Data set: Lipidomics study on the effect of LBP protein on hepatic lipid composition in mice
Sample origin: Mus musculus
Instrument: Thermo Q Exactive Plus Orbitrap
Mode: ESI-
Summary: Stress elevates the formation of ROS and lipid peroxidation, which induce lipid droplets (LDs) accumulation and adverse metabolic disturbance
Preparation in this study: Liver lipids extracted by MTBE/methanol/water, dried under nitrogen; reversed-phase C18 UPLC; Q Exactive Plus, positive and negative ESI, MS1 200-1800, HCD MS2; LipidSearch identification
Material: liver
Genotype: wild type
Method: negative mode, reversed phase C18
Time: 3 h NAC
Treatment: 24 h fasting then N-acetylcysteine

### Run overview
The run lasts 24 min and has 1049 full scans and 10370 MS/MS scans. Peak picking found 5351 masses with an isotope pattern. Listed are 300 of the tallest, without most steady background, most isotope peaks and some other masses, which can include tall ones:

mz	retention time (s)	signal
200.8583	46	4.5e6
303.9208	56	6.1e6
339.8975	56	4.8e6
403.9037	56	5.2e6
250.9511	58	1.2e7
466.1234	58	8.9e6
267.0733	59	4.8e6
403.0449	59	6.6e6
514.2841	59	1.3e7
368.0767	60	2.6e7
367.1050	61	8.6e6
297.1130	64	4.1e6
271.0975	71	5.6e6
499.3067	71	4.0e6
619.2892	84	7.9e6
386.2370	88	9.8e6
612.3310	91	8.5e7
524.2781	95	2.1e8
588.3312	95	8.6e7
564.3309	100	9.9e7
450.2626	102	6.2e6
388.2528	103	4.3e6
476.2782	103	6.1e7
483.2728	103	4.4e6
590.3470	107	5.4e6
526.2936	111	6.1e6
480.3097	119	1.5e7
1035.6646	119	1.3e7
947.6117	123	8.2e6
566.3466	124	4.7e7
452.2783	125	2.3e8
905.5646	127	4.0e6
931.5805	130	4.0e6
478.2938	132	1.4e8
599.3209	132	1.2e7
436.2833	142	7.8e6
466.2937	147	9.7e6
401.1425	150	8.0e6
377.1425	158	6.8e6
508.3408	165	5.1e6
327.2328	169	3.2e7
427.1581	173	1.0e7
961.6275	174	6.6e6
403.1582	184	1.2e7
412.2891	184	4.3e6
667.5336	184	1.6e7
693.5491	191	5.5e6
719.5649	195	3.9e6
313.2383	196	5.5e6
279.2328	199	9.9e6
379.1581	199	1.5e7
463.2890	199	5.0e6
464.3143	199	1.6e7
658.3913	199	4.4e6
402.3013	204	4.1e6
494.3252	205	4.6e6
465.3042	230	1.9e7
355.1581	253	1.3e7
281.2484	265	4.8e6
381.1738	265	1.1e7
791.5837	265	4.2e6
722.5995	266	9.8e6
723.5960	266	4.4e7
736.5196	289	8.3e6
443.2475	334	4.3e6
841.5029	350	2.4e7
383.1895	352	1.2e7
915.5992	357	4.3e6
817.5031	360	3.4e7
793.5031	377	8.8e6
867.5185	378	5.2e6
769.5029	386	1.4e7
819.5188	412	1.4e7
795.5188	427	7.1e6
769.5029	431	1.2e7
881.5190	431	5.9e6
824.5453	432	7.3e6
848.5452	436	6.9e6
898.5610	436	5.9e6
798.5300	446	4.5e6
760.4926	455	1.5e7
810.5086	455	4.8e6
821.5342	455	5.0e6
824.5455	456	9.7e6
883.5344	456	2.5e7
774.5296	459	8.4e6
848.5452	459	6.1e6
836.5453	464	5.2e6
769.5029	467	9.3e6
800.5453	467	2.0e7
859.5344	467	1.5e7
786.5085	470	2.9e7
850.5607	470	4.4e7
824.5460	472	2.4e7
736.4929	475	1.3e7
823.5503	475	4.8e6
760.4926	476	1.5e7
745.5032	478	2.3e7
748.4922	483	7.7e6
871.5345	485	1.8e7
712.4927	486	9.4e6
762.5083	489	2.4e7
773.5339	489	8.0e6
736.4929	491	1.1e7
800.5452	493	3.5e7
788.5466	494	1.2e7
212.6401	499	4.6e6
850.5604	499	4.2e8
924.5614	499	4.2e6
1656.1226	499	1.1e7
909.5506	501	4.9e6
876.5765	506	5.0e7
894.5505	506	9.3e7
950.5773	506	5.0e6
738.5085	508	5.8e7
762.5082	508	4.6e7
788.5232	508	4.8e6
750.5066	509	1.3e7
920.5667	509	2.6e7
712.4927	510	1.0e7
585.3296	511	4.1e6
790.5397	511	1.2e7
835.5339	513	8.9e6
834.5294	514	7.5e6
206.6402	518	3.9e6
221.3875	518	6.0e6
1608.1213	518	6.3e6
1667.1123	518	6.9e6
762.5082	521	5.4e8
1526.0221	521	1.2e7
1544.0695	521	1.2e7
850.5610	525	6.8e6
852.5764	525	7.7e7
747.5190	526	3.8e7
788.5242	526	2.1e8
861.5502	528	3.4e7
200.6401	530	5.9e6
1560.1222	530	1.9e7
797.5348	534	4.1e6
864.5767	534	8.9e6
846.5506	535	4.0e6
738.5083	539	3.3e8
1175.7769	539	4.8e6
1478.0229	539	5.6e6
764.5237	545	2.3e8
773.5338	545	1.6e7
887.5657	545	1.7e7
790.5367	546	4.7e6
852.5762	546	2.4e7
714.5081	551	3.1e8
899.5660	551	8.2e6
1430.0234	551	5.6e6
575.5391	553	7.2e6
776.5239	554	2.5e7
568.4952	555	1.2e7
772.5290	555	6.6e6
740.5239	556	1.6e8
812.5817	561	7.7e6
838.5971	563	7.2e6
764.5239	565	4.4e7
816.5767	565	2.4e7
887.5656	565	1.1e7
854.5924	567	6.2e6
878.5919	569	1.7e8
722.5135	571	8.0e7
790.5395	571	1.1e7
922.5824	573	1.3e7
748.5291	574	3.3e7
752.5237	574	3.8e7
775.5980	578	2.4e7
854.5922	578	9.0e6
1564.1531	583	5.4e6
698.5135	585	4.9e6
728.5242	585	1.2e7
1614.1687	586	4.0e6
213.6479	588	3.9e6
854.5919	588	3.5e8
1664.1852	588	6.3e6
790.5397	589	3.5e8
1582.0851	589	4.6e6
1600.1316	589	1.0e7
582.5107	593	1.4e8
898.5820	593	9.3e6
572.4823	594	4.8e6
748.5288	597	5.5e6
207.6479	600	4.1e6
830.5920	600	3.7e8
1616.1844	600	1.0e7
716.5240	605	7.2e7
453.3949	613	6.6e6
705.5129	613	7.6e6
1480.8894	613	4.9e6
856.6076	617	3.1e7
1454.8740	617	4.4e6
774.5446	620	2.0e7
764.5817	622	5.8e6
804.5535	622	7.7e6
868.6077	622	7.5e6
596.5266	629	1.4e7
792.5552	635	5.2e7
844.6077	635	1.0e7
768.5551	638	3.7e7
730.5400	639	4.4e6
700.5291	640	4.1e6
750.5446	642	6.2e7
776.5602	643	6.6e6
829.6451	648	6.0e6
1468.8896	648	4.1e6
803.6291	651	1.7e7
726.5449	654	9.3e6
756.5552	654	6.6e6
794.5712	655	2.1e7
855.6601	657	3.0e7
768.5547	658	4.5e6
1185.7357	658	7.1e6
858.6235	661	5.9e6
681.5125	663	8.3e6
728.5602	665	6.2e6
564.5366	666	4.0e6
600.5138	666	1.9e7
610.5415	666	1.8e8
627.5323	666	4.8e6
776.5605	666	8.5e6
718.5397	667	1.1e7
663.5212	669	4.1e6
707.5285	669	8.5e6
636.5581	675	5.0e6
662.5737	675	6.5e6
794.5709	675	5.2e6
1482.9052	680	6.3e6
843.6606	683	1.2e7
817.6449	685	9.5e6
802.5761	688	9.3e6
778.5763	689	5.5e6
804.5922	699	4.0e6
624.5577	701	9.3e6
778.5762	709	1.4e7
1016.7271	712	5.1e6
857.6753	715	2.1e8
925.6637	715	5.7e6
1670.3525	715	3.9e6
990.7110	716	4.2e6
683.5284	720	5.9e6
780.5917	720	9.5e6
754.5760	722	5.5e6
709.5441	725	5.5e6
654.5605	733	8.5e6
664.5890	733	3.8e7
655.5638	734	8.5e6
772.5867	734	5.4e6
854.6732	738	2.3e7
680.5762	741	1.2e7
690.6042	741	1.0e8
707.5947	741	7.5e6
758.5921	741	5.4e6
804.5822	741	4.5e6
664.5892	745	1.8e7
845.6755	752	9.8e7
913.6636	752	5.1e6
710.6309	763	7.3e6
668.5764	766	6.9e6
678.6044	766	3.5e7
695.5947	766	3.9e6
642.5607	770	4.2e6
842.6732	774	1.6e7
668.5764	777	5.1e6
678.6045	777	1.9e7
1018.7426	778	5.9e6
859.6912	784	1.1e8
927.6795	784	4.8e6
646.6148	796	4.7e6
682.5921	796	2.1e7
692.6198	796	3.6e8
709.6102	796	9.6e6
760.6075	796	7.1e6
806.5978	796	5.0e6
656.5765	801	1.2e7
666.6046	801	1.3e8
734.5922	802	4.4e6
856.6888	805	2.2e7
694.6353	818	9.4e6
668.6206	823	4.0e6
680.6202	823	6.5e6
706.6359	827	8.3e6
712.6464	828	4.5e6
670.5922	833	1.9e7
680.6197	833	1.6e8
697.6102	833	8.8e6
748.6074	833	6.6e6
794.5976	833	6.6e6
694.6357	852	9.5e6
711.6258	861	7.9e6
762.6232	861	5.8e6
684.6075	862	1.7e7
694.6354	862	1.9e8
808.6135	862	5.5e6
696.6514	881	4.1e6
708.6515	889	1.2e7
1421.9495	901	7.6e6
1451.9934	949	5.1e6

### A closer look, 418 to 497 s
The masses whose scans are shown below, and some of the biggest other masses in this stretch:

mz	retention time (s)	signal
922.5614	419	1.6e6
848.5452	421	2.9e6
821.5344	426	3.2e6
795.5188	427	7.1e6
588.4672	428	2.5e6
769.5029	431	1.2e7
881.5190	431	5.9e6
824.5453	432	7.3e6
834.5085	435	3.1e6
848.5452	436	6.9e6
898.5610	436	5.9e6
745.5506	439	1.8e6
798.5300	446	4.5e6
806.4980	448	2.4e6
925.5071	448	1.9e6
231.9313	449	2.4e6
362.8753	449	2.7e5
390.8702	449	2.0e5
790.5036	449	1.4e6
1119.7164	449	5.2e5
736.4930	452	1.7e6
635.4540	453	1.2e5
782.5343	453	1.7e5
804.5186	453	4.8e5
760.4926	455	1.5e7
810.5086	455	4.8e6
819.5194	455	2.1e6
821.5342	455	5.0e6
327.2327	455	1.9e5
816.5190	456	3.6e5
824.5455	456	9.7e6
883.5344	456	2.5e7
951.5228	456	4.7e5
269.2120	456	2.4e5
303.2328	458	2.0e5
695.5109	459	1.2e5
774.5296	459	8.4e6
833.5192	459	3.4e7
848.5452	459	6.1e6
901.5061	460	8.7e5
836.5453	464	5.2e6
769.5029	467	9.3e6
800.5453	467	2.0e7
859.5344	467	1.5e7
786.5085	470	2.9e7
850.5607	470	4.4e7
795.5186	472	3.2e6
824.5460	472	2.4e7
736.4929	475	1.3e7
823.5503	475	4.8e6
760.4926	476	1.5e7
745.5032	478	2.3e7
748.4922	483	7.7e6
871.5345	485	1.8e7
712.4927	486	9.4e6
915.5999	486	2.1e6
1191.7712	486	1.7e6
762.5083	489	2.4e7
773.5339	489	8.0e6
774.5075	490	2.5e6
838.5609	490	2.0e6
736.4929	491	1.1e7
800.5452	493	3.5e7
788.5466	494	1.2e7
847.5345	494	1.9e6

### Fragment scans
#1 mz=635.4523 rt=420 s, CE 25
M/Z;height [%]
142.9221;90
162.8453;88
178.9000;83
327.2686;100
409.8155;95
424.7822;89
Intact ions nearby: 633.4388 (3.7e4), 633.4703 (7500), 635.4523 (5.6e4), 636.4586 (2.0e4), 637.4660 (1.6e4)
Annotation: Best ion formula, uncertain: C37H63O8-. This scan alone may not settle the call. Some main peaks are unassigned, so the spectrum may be mixed.

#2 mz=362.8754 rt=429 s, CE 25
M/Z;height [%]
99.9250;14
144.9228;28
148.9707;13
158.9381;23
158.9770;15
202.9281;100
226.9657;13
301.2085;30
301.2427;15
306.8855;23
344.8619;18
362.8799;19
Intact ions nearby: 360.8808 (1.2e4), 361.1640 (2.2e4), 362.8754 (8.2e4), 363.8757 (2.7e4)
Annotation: Reads as inorganic or metal-containing ion. (p = 0.80)

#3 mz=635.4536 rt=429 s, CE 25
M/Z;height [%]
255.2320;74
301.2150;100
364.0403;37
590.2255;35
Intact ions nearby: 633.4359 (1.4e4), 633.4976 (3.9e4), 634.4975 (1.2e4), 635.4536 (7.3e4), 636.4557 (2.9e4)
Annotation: Best ion formula, uncertain: C37H63O8-.

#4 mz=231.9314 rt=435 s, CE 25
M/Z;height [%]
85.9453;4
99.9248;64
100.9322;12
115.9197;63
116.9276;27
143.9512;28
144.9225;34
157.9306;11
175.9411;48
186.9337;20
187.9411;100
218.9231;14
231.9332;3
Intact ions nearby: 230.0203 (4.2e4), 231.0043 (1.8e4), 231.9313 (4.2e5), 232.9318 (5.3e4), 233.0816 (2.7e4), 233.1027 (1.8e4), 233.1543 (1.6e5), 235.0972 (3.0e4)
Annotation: Reads as inorganic or metal-containing ion. (p = 0.80)

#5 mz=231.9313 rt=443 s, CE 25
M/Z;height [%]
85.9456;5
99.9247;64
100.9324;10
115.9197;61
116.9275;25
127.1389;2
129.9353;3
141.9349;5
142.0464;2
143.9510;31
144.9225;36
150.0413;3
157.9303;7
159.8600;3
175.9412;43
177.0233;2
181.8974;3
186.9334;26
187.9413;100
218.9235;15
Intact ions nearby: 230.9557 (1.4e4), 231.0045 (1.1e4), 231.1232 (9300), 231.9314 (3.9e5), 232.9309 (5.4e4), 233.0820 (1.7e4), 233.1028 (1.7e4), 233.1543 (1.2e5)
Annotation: Reads as inorganic or metal-containing ion. (p = 0.80)

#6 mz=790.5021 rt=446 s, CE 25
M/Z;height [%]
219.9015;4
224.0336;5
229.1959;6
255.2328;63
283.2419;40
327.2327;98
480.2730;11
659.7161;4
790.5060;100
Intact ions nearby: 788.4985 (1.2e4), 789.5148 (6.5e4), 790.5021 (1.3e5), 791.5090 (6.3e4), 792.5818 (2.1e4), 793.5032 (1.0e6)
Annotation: C44H73NO9P-; most likely C44H74NO9P as [M-H]-. No structure assigned. (p = 0.86). Likely class: Glycerophospholipids.
Peak assignments: m/z 224.0336 C6H11NO6P- | m/z 229.1959 C17H25- | m/z 255.2328 C16H31O2- | m/z 283.2419 C21H31- | m/z 327.2327 C22H31O2- | m/z 480.2730 C22H43NO8P- | m/z 790.5060 C44H73NO9P- (precursor)
Chance of each structure for C44H74NO9P [M-H]-: CCC=CCC=CCC=CCC=CCC=CCC=CCCC(=O)OC(COC(=O)CCCCCCCCCCCCCCC)COP(=O)(O)OCCNC=O (in silico), p=9% | CCC=CCC=CCC=CCC=CCC=CCC=CCCC(=O)OCC(COP(=O)(O)OCCNC(=O)CCCCCCCCCCCCC)OC(=O)CC, p=3% | none of these, p=88%

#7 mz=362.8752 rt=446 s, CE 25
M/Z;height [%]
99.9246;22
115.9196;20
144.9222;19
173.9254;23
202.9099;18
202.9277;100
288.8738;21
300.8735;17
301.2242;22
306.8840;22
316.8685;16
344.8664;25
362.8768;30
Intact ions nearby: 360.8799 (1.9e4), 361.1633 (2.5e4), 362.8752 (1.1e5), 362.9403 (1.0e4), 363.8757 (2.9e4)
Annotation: Reads as inorganic or metal-containing ion. (p = 0.80)

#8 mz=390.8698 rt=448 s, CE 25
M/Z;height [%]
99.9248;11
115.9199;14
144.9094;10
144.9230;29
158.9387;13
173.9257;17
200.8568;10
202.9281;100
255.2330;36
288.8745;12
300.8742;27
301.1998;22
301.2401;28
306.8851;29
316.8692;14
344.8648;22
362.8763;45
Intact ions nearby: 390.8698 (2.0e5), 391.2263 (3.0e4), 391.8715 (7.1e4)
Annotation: Reads as inorganic or metal-containing ion. (p = 0.80)

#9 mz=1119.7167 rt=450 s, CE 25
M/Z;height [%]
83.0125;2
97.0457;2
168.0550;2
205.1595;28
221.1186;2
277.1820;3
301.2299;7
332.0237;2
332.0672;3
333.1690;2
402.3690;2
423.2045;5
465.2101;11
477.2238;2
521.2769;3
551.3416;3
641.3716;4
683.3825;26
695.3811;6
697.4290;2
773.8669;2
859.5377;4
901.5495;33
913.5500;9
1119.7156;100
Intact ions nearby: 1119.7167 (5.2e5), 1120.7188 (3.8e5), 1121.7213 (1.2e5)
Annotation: C69H99O12-; most likely C69H100O12 as [M-H]-. No structure assigned.

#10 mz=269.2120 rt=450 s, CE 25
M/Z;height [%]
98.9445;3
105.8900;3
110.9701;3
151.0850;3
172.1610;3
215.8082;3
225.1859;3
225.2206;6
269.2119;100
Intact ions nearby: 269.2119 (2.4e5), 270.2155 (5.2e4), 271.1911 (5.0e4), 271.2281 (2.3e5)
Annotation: The ion is C16H29O3-. This scan alone may not settle the call.

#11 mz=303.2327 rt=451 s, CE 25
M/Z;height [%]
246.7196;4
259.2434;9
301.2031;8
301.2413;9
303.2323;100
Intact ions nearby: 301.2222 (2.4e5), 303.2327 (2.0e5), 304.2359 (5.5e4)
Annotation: The ion is C20H31O2-. This scan alone may not settle the call.

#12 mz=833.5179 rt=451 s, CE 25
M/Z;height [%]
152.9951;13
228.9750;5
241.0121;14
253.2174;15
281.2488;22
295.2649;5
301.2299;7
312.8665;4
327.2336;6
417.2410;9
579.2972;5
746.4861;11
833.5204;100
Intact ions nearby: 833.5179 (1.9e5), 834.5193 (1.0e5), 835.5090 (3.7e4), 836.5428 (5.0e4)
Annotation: Fragments are those of a phosphatidylinositol. Mass fits PI 16:1_18:1, C43H79O13P, as [M-H]-. Double-bond positions are not determined.
Peak assignments: m/z 152.9951 C3H6O5P- | m/z 228.9750 C4H6O9P- | m/z 241.0121 C6H10O8P- | m/z 253.2174 C16H29O2- | m/z 281.2488 C18H33O2- | m/z 295.2649 C19H35O2- | m/z 327.2336 C22H31O2- | m/z 417.2410 C21H38O6P- | m/z 833.5204 C43H78O13P- (precursor)

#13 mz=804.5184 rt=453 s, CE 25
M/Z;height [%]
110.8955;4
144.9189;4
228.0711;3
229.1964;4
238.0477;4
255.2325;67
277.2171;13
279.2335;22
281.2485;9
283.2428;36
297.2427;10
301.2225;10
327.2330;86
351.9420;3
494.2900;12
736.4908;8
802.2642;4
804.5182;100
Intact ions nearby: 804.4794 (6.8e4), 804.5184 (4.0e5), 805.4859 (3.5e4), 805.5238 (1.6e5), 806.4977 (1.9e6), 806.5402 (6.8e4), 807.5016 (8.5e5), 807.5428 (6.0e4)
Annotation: C45H75NO9P-; most likely C45H76NO9P as [M-H]-. No structure assigned. (p = 0.78). Likely class: Glycerophospholipids.
Peak assignments: m/z 229.1964 C17H25- | m/z 238.0477 C7H13NO6P- | m/z 255.2325 C16H31O2- | m/z 277.2171 C18H29O2- | m/z 279.2335 C18H31O2- | m/z 281.2485 C18H33O2- | m/z 283.2428 C21H31- | m/z 297.2427 C18H33O3- | m/z 327.2330 C22H31O2- | m/z 494.2900 C30H40NO5- | m/z 736.4908 C41H71NO8P- loss of C4H4O | m/z 804.5182 C45H75NO9P- (precursor)
Chance of each structure for C45H76NO9P [M-H]-: CCC=CCC=CCC=CCC=CCC=CCC=CCCC(=O)OC(COC(=O)CCCCCCCCCCCCCCC)COP(=O)(O)OCC(N)C(C)=O, p=26% | CCC=CCC=CCC=CCC=CCC=CCC=CCCC(=O)OC(COC(=O)CCCCCCCCCCCCCCC)COP(=O)(O)OCCNC(C)=O (in silico), p=7% | none of these, p=67%

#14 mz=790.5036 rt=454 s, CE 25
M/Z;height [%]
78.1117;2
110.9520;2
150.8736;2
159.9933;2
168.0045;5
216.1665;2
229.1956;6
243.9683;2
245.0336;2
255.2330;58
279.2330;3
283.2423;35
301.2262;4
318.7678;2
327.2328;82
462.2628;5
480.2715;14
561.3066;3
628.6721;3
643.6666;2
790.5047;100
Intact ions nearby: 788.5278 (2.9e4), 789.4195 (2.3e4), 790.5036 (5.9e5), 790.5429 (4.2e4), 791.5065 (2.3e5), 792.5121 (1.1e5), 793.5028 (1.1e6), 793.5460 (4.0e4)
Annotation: C44H73NO9P-; most likely C44H74NO9P as [M-H]-. No structure assigned. (p = 0.84). Likely class: Glycerophospholipids.
Peak assignments: m/z 229.1956 C17H25- | m/z 255.2330 C16H31O2- | m/z 283.2423 C21H31- | m/z 327.2328 C22H31O2- | m/z 462.2628 C22H41NO7P- | m/z 480.2715 C22H43NO8P- | m/z 790.5047 C44H73NO9P- (precursor)
Chance of each structure for C44H74NO9P [M-H]-: CCC=CCC=CCC=CCC=CCC=CCC=CCCC(=O)OC(COC(=O)CCCCCCCCCCCCCCC)COP(=O)(O)OCCNC=O (in silico), p=9% | CCC=CCC=CCC=CCC=CCC=CCC=CCCC(=O)OCC(COP(=O)(O)OCCNC(=O)CCCCCCCCCCCCC)OC(=O)CC, p=3% | none of these, p=88%

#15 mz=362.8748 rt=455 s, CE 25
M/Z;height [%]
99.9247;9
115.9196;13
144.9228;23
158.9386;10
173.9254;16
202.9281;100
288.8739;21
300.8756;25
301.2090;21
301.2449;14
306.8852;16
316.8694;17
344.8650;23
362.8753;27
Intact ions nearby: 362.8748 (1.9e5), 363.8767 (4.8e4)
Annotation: Reads as inorganic or metal-containing ion. (p = 0.80)

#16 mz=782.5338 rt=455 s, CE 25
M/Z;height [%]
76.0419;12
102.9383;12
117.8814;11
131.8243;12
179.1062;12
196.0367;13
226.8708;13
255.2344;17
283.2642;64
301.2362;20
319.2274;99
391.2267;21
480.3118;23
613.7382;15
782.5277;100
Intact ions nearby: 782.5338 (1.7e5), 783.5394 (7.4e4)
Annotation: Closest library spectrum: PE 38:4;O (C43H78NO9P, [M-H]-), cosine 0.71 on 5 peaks; too weak to name it.

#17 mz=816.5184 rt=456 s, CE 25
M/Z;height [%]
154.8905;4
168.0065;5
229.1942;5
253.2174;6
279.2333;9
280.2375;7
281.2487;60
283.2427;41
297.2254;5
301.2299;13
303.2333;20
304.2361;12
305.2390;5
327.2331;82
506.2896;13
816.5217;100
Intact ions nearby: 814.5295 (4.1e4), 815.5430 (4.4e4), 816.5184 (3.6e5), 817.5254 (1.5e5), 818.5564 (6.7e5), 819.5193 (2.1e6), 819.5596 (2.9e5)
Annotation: Best ion formula, uncertain: C46H75NO9P-. This scan alone may not settle the call. (p = 0.79).
Peak assignments: m/z 168.0065 C3H7NO5P- | m/z 253.2174 C16H29O2- | m/z 279.2333 C18H31O2- | m/z 281.2487 C18H33O2- | m/z 283.2427 C21H31- | m/z 303.2333 C20H31O2- | m/z 327.2331 C22H31O2- | m/z 816.5217 C46H75NO9P- (precursor)

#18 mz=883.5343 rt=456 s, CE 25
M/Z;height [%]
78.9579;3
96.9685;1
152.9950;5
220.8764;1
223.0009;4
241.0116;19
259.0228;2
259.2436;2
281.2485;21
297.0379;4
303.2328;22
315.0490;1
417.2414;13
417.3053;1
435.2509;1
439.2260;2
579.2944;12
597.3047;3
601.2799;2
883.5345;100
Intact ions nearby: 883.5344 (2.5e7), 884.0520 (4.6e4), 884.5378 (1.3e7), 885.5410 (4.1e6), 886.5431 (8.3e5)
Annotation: Fragments are those of a phosphatidylinositol. Mass fits PI 18:1_20:4, C47H81O13P, as [M-H]-. Chain lengths come from the fragments; sn-positions and double-bond positions are open.
Peak assignments: m/z 152.9950 C3H6O5P- | m/z 223.0009 C6H8O7P- | m/z 241.0116 C6H10O8P- | m/z 259.0228 C6H12O9P- | m/z 259.2436 C19H31- | m/z 281.2485 C18H33O2- | m/z 297.0379 C9H14O9P- | m/z 303.2328 C20H31O2- | m/z 315.0490 C9H16O10P- | m/z 417.2414 C21H38O6P- | m/z 435.2509 C21H40O7P- | m/z 439.2260 C23H36O6P- | m/z 579.2944 C27H48O11P- | m/z 597.3047 C27H50O12P- | m/z 883.5345 C47H80O13P- (precursor)

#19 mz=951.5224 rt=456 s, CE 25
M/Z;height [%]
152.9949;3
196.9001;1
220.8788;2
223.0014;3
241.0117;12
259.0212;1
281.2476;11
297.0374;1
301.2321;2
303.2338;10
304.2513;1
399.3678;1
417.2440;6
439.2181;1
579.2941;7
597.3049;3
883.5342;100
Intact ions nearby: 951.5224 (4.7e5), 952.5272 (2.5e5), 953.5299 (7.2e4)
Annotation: Elutes with scan 18, and together they fit one molecule, C47H81O13P, as [M-H]- there and [M-H+HCOONa]- here. A weak lead: PI 38:5, C47H81O13P, [M-H+HCOONa]-. This ion alone may not settle the call. (p = 0.66).
Peak assignments: m/z 281.2476 C18H33O2- | m/z 417.2440 C28H33O3- | m/z 883.5342 C47H80O13P- loss of CHNaO2

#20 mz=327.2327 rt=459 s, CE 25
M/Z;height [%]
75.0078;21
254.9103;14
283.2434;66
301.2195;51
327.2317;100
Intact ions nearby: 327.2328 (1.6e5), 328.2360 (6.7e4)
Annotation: The ion is C22H31O2-. This scan alone may not settle the call.

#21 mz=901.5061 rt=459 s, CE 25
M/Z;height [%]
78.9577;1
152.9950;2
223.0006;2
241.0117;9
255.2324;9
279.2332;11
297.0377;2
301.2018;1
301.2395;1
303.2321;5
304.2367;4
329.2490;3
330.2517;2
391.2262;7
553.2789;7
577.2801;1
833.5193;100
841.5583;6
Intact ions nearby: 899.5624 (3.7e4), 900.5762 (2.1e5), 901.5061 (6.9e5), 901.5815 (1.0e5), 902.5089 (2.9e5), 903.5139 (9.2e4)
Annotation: Elutes with scan 12, and the two masses fit one molecule, C43H79O13P, as [M-H]- there and [M-H+HCOONa]- here. Likely the lipid PI 34:2 (C43H79O13P, [M-H+HCOONa]-). This ion alone may not settle the call. (p = 0.73).
Peak assignments: m/z 255.2324 C16H31O2- | m/z 279.2332 C18H31O2- | m/z 303.2321 C20H31O2- | m/z 553.2789 C25H46O11P- | m/z 833.5193 C43H78O13P- loss of CHNaO2

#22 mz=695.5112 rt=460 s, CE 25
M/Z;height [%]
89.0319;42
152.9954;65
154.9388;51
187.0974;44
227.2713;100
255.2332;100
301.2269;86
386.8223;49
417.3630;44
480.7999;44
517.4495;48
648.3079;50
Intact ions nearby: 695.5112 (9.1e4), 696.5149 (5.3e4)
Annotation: Best ion formula, uncertain: C37H73N2NaO6P-. This ion alone may not settle the call.

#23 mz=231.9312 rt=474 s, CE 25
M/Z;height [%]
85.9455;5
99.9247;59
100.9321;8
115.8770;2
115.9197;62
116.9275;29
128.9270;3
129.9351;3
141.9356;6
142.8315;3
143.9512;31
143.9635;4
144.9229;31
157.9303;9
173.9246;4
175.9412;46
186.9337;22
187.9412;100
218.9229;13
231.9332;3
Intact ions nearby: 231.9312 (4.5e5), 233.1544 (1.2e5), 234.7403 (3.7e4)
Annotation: Reads as inorganic or metal-containing ion. (p = 0.80)

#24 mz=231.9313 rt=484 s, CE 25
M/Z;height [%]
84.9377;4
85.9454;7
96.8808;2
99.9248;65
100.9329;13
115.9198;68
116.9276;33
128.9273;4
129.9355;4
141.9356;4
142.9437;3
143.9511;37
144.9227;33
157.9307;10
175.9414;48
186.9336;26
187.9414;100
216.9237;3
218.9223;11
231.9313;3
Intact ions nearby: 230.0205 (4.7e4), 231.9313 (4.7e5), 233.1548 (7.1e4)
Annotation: Reads as inorganic or metal-containing ion. (p = 0.80)

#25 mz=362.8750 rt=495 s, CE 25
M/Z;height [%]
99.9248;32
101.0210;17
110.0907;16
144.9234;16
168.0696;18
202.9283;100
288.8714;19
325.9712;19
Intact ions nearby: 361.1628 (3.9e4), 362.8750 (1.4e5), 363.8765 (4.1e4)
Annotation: Reads as inorganic or metal-containing ion. (p = 0.65)

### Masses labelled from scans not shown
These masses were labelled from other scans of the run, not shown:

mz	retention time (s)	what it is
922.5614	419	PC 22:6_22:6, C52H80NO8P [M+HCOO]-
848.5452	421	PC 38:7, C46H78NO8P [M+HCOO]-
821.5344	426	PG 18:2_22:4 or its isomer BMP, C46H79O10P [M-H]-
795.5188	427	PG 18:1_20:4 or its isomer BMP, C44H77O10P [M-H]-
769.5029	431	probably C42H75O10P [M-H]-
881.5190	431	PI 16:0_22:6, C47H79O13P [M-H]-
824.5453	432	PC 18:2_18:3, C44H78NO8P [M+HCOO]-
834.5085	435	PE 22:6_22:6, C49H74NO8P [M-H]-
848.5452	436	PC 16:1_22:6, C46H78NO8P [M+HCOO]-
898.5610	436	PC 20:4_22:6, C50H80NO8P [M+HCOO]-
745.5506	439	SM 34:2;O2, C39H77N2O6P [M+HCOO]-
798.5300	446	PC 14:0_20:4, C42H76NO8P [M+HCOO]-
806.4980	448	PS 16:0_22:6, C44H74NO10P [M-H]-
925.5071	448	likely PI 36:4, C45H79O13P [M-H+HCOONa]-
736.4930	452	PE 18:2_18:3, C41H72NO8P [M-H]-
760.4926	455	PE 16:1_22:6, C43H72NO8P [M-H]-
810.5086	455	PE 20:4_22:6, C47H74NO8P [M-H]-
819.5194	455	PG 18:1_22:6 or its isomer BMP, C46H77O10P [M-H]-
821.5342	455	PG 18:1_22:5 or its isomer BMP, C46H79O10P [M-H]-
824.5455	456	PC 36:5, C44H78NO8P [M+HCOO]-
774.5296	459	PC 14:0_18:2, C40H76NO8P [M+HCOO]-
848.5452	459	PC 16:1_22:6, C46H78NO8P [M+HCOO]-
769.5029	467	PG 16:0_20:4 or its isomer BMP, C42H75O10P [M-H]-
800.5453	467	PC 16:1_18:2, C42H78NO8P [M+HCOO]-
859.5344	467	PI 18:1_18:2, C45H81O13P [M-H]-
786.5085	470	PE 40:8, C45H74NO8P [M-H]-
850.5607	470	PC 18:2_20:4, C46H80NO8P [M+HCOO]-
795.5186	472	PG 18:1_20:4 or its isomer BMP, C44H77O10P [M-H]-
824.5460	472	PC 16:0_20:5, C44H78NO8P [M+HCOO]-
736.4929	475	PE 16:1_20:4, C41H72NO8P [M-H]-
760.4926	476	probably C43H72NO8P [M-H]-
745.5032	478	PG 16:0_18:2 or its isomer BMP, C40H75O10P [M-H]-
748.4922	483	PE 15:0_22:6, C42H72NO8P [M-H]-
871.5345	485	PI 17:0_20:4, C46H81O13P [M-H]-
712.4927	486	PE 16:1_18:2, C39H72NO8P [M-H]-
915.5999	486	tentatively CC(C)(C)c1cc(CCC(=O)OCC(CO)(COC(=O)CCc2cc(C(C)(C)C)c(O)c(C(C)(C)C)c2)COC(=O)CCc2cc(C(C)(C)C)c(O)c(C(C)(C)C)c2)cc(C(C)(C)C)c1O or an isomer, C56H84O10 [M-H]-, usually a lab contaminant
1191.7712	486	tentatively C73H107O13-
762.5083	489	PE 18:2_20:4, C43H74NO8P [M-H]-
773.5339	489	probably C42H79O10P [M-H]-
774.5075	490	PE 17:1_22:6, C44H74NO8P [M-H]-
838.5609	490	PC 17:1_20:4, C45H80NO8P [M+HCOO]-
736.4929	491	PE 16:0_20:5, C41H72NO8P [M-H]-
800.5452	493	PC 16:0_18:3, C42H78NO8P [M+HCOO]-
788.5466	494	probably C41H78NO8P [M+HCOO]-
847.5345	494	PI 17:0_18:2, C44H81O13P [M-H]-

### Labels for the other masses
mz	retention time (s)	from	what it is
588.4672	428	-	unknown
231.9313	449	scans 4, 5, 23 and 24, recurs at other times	probably an inorganic or metal-containing ion (perhaps background, or a peak's tail)
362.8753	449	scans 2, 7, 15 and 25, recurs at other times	probably an inorganic or metal-containing ion (perhaps background, or a peak's tail)
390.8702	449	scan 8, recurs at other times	probably an inorganic or metal-containing ion (perhaps background, or a peak's tail)
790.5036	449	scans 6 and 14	probably C44H74NO9P [M-H]-
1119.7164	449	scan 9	probably C69H100O12 [M-H]-
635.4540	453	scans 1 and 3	tentatively C37H63O8- (the spectrum may be mixed)
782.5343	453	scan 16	unknown
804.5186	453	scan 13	probably C45H76NO9P [M-H]-
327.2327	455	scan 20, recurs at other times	probably C22H31O2- (perhaps background, or a peak's tail)
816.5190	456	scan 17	tentatively C46H75NO9P-
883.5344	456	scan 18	PI 18:1_20:4, C47H81O13P [M-H]-
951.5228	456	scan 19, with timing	probably [M-H+HCOONa]- of the molecule that gives 883.5344 (PI 18:1_20:4)
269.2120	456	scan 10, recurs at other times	probably C16H29O3- (perhaps background, or a peak's tail)
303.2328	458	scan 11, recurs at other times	probably C20H31O2- (perhaps background, or a peak's tail)
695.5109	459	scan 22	tentatively C37H73N2NaO6P-
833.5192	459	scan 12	PI 16:1_18:1, C43H79O13P [M-H]-
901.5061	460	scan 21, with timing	probably [M-H+HCOONa]- of the molecule that gives 833.5192 (PI 16:1_18:1)
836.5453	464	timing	probably [M-H+CH3COONa]- of the molecule that gives 800.5453 (PC 16:1_18:2)
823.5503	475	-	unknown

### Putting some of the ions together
- At 456 s, 2 masses probably come from one molecule, PI 18:1_20:4 (C47H81O13P): 883.5344 [M-H]- and 951.5228 [M-H+HCOONa]-.
- At 459 s, 2 masses probably come from one molecule, PI 16:1_18:1 (C43H79O13P): 833.5192 [M-H]- and 901.5061 [M-H+HCOONa]-.
- At 467 s, 2 masses probably come from one molecule, PC 16:1_18:2 (C42H78NO8P): 800.5453 [M+HCOO]- and 836.5453 [M-H+CH3COONa]-.